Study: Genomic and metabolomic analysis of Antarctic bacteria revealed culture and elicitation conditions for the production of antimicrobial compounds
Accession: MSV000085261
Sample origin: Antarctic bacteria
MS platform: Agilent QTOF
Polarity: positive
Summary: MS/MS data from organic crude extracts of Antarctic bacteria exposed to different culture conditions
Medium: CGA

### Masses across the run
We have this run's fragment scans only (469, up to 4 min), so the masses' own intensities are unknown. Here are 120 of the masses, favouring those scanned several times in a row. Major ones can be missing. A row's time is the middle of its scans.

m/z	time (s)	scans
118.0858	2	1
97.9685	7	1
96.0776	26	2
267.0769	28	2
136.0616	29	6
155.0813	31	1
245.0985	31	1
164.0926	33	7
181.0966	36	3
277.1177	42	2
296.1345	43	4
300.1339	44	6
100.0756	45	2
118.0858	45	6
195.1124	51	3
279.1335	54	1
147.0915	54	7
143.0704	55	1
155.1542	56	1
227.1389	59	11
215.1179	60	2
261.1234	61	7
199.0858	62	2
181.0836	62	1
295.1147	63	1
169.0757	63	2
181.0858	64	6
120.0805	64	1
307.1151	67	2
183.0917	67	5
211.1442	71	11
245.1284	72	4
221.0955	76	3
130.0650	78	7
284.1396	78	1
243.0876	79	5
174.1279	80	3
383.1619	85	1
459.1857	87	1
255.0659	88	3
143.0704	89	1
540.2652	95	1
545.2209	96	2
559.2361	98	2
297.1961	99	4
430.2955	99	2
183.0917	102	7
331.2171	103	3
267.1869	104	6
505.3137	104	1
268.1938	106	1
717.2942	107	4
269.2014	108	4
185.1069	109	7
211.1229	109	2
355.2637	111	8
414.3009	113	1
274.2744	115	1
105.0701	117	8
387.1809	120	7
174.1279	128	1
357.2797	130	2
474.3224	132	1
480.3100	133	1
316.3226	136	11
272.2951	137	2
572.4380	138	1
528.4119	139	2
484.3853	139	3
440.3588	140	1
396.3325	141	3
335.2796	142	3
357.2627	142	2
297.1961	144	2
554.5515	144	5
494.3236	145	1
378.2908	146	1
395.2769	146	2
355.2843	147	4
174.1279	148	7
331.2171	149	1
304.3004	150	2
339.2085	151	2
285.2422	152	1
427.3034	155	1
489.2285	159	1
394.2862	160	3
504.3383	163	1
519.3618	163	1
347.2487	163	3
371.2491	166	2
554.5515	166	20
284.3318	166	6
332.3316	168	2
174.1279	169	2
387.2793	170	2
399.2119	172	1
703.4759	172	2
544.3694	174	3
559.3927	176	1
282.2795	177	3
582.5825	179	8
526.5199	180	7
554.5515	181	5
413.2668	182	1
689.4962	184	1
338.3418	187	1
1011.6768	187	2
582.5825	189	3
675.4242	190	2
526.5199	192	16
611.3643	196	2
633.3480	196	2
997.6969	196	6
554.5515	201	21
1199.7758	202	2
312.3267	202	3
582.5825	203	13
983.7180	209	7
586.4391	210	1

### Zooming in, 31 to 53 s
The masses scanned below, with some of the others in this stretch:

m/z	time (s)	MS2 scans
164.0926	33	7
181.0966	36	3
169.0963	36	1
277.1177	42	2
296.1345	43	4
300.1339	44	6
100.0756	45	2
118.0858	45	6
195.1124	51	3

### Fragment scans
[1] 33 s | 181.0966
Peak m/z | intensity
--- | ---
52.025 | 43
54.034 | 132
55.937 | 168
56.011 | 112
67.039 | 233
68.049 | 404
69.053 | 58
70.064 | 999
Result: Composition C9H13N2O2+; not identified further. Estimated probability 0.99.
Peak assignments:
70.064: C4H8N+ (loss of C5H5NO2)
68.049: C4H6N+ (loss of C5H7NO2)
56.011: C2H2NO+ (loss of C7H11NO)
54.034: C3H4N+ (loss of C6H9NO2)

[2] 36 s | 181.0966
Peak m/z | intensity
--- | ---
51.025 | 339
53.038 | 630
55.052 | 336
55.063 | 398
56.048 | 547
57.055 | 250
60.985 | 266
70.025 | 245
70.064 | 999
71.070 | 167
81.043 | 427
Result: Best ion formula, uncertain: C9H13N2O2+. Estimated probability 0.74.
Peak assignments:
81.043: C4H5N2+ (loss of C5H8O2)
70.064: C4H8N+ (loss of C5H5NO2)
56.048: C3H6N+ (loss of C6H7NO2)
53.038: C4H5+ (loss of C5H8N2O2)

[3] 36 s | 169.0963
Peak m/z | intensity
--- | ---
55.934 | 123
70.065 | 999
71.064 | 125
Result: Ion C8H13N2O2+, likely [M+H]+ of C8H12N2O2; structure open. Estimated probability 0.74.
Possible structures for C8H12N2O2 [M+H]+ (probability):
N-prop-2-enoylpyrrolidine-2-carboxamide, C=CC(=O)NC(=O)C1CCCN1 (6%)
Cyclo(-Ala-Pro), CC1N=C(O)C2CCCN2C1=O (5%)
none of these (89%)
Peak assignments:
70.065: C4H8N+ (loss of C4H5NO2)

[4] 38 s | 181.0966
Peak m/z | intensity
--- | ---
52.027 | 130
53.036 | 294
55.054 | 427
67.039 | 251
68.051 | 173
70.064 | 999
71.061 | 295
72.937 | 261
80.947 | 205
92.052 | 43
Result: Best ion formula, uncertain: C9H13N2O2+. Estimated probability 0.83.
Peak assignments:
71.061: C3H7N2+ (loss of C6H6O2)
70.064: C4H8N+ (loss of C5H5NO2)
68.051: C4H6N+ (loss of C5H7NO2)
55.054: C4H7+ (loss of C5H6N2O2)

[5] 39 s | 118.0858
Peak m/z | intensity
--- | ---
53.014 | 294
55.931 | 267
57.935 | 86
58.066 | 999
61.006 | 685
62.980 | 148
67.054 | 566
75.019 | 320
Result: Composition C5H12NO2+; not identified further.

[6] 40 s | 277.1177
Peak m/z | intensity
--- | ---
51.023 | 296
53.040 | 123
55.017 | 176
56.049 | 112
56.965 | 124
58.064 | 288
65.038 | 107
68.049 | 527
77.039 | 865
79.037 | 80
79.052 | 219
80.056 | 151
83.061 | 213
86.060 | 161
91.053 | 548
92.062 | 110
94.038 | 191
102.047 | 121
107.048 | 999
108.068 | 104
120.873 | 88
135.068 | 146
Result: Tentatively cyclo(3-Hydroxy-Pro-Tyr), O=C1NC(Cc2ccc(O)cc2)C(=O)N2CC(O)CC12 or a related isomer (C14H16N2O4, [M+H]+). Estimated probability 0.59.
Peak assignments:
107.048: C7H7O+ (loss of C7H10N2O3)
91.053: C7H7+ (loss of C7H10N2O4)
86.060: C4H8NO+ (loss of C10H9NO3)
83.061: C4H7N2+ (loss of C10H10O4)
77.039: C6H5+
68.049: C4H6N+
65.038: C5H5+
58.064: C3H8N+
56.049: C3H6N+
55.017: C3H3O+
51.023: C4H3+

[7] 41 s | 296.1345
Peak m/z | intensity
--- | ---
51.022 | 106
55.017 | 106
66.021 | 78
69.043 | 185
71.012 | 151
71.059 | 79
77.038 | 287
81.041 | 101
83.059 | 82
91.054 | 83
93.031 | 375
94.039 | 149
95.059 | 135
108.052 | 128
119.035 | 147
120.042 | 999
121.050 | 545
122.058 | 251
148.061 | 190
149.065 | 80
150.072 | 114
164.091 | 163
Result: Likely N6,N6-Dimethyladenosine, CN(C)c1ncnc2c1ncn2C1OC(CO)C(O)C1O (C12H17N5O4, [M+H]+). Estimated probability 0.74.
Possible structures for C12H17N5O4 [M+H]+ (probability):
N6,N6-Dimethyladenosine, CN(C)c1ncnc2c1ncn2C1OC(CO)C(O)C1O (74%)
none of these (26%)
Peak assignments:
119.035: C5H3N4+ (loss of C7H15NO4)
95.059: C5H7N2+
94.039: C4H4N3+
91.054: C7H7+
83.059: C4H7N2+
77.038: C6H5+
71.059: C3H7N2+
71.012: C3H3O2+
55.017: C3H3O+
51.022: C4H3+

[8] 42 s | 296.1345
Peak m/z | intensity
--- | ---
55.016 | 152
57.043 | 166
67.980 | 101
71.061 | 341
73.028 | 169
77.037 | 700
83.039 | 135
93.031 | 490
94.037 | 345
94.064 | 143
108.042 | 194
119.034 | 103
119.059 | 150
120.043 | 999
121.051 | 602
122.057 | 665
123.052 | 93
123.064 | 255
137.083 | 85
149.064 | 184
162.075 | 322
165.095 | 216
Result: Likely N6,N6-Dimethyladenosine, CN(C)c1ncnc2c1ncn2C1OC(CO)C(O)C1O (C12H17N5O4, [M+H]+). A better scan would help confirm this. Estimated probability 0.74.
Possible structures for C12H17N5O4 [M+H]+ (probability):
N6,N6-Dimethyladenosine, CN(C)c1ncnc2c1ncn2C1OC(CO)C(O)C1O (74%)
none of these (26%)
Peak assignments:
162.075: C6H12NO4+ (loss of C6H6N4)
123.064: C4H11O4+ (loss of C8H7N5)
119.059: C7H7N2+ (loss of C5H11N3O4)
94.064: C6H8N+
77.037: C6H5+
73.028: C3H5O2+
71.061: C3H7N2+
57.043: C2H5N2+

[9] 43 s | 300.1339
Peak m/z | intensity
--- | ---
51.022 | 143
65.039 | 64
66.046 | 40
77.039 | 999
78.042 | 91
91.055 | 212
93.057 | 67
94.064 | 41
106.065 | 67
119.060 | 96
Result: Ion C16H18N3O3+, likely [M+H]+ of C16H17N3O3; structure open. Estimated probability 0.78.
Peak assignments:
119.060: C7H7N2+ (loss of C9H11NO3)
106.065: C7H8N+ (loss of C9H10N2O3)
94.064: C6H8N+
91.055: C7H7+
77.039: C6H5+
65.039: C5H5+
51.022: C4H3+

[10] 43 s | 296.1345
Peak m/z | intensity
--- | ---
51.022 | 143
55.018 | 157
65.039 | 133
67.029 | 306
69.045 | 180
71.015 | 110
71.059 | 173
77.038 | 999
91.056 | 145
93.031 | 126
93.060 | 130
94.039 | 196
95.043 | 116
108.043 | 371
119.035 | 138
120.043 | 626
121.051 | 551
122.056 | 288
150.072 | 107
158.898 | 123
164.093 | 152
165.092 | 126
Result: [M+H]+ of C12H17N5O4; best candidate, uncertain: N6,N6-Dimethyladenosine, CN(C)c1ncnc2c1ncn2C1OC(CO)C(O)C1O. Estimated probability 0.50. Likely class: Purine nucleosides.
Possible structures for C12H17N5O4 [M+H]+ (probability):
N6,N6-Dimethyladenosine, CN(C)c1ncnc2c1ncn2C1OC(CO)C(O)C1O (50%)
none of these (50%)
Peak assignments:
164.093: C7H10N5+ (loss of C5H8O4)
94.039: C4H4N3+
77.038: C6H5+
71.059: C3H7N2+
69.045: C3H5N2+
67.029: C3H3N2+
65.039: C5H5+
55.018: C3H3O+
51.022: C4H3+

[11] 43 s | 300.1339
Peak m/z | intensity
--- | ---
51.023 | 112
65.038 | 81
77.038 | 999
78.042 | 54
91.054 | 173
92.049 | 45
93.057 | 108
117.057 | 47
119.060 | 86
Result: Ion C16H18N3O3+, likely [M+H]+ of C16H17N3O3; structure open. Estimated probability 0.78.
Peak assignments:
119.060: C7H7N2+ (loss of C9H11NO3)
92.049: C6H6N+
91.054: C7H7+
77.038: C6H5+
65.038: C5H5+
51.023: C4H3+

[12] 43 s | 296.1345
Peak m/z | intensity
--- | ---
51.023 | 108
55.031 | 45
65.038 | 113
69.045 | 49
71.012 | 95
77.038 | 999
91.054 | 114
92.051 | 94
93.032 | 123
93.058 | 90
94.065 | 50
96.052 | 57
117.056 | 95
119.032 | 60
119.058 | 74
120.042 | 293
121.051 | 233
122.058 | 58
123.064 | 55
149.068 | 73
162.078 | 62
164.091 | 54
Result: Likely N6,N6-Dimethyladenosine, CN(C)c1ncnc2c1ncn2C1OC(CO)C(O)C1O (C12H17N5O4, [M+H]+). A better scan would help confirm this. Estimated probability 0.74.
Possible structures for C12H17N5O4 [M+H]+ (probability):
N6,N6-Dimethyladenosine, CN(C)c1ncnc2c1ncn2C1OC(CO)C(O)C1O (74%)
none of these (26%)
Peak assignments:
162.078: C7H8N5+ (loss of C5H10O4)
123.064: C4H11O4+ (loss of C8H7N5)
121.051: C5H5N4+ (loss of C7H13NO4)
117.056: C5H9O3+ (loss of C7H9N5O)
94.065: C6H8N+
92.051: C6H6N+
91.054: C7H7+
77.038: C6H5+
71.012: C3H3O2+
69.045: C3H5N2+
65.038: C5H5+
51.023: C4H3+

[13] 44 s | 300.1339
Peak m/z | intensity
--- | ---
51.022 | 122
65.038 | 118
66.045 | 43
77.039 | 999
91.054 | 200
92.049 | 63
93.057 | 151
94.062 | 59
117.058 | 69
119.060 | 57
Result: Ion C16H18N3O3+, likely [M+H]+ of C16H17N3O3; structure open. Estimated probability 0.78.
Peak assignments:
119.060: C7H7N2+ (loss of C9H11NO3)
92.049: C6H6N+
91.054: C7H7+
77.039: C6H5+
65.038: C5H5+
51.022: C4H3+

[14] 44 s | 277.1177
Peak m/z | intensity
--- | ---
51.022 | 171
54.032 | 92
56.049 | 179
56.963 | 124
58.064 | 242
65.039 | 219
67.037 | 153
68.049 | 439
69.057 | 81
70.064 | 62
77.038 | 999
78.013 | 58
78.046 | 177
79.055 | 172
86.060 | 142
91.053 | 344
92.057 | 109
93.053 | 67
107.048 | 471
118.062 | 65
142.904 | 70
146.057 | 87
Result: Tentatively cyclo(3-Hydroxy-Pro-Tyr), O=C1NC(Cc2ccc(O)cc2)C(=O)N2CC(O)CC12 or a related isomer (C14H16N2O4, [M+H]+). Estimated probability 0.61.
Peak assignments:
107.048: C7H7O+ (loss of C7H10N2O3)
93.053: C3H9O3+ (loss of C11H8N2O)
91.053: C7H7+ (loss of C7H10N2O4)
86.060: C4H8NO+ (loss of C10H9NO3)
79.055: C6H7+ (loss of C8H10N2O4)
77.038: C6H5+
70.064: C4H8N+
68.049: C4H6N+
65.039: C5H5+
58.064: C3H8N+
56.049: C3H6N+
54.032: C3H4N+
51.022: C4H3+

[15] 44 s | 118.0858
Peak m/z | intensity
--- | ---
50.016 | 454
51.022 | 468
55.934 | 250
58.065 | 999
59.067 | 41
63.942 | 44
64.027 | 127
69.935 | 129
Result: Best ion formula, uncertain: C5H12NO2+. Estimated probability 0.56.
Peak assignments:
58.065: C3H8N+ (loss of C2H4O2)
51.022: C4H3+

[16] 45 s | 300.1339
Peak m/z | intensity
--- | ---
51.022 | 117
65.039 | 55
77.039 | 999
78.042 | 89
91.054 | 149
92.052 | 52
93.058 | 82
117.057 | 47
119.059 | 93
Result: Ion C16H18N3O3+, likely [M+H]+ of C16H17N3O3; structure open. Estimated probability 0.78.
Peak assignments:
119.059: C7H7N2+ (loss of C9H11NO3)
91.054: C7H7+
77.039: C6H5+
65.039: C5H5+
51.022: C4H3+

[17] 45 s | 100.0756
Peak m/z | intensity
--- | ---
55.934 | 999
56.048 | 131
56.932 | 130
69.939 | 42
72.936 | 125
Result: Ion C5H10NO+, likely [M+H]+ of C5H9NO; structure open. Much of the strong signal is not assigned to this ion.

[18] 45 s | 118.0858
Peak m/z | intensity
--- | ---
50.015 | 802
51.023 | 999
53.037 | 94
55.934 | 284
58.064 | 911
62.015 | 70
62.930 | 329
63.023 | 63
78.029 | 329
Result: Composition C5H12NO2+; not identified further. Estimated probability 0.96.
Peak assignments:
58.064: C3H8N+ (loss of C2H4O2)
53.037: C4H5+
51.023: C4H3+

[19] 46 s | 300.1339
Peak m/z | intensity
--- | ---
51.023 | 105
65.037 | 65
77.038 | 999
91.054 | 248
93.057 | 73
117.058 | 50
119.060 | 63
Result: Ion C16H18N3O3+, likely [M+H]+ of C16H17N3O3; structure open. Estimated probability 0.78.
Peak assignments:
119.060: C7H7N2+ (loss of C9H11NO3)
91.054: C7H7+
77.038: C6H5+
65.037: C5H5+
51.023: C4H3+

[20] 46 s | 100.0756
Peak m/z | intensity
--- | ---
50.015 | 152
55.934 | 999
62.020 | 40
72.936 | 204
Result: Best ion formula, uncertain: C5H10NO+. Much of the strong signal is not assigned to this ion.

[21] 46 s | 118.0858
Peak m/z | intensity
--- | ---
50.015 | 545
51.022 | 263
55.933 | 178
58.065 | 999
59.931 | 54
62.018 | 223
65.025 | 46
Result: Best ion formula, uncertain: C5H12NO2+. A better scan would help confirm this. Estimated probability 0.88.
Peak assignments:
58.065: C3H8N+ (loss of C2H4O2)
51.022: C4H3+

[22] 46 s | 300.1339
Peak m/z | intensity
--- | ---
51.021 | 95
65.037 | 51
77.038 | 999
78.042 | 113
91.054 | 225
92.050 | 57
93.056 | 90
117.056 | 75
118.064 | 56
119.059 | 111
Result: Ion C16H18N3O3+, likely [M+H]+ of C16H17N3O3; structure open. Estimated probability 0.78.
Peak assignments:
119.059: C7H7N2+ (loss of C9H11NO3)
118.064: C8H8N+ (loss of C8H10N2O3)
92.050: C6H6N+
91.054: C7H7+
77.038: C6H5+
65.037: C5H5+
51.021: C4H3+

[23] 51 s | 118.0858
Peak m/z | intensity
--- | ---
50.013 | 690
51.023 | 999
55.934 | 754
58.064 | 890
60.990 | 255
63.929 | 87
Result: Best ion formula, uncertain: C5H12NO2+. Estimated probability 0.57.
Peak assignments:
58.064: C3H8N+ (loss of C2H4O2)
51.023: C4H3+

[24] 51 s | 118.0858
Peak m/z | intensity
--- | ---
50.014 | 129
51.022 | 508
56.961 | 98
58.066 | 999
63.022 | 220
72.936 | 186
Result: Composition C5H12NO2+; not identified further. A better scan would help confirm this. Estimated probability 0.95.
Peak assignments:
58.066: C3H8N+ (loss of C2H4O2)
51.022: C4H3+

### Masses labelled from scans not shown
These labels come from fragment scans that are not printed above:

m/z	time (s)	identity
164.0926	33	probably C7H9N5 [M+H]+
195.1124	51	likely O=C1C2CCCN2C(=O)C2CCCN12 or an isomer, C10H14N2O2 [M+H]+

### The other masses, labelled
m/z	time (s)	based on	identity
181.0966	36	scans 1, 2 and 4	C9H13N2O2+
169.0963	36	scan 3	probably C8H12N2O2 [M+H]+
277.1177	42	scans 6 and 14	tentatively cyclo(3-Hydroxy-Pro-Tyr) or an isomer, C14H16N2O4 [M+H]+
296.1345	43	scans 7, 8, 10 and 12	likely N6,N6-Dimethyladenosine, C12H17N5O4 [M+H]+
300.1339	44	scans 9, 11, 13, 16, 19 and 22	probably C16H17N3O3 [M+H]+
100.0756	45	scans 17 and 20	probably C5H9NO [M+H]+ (the spectrum may be mixed)
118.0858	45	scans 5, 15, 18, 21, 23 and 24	probably C5H12NO2+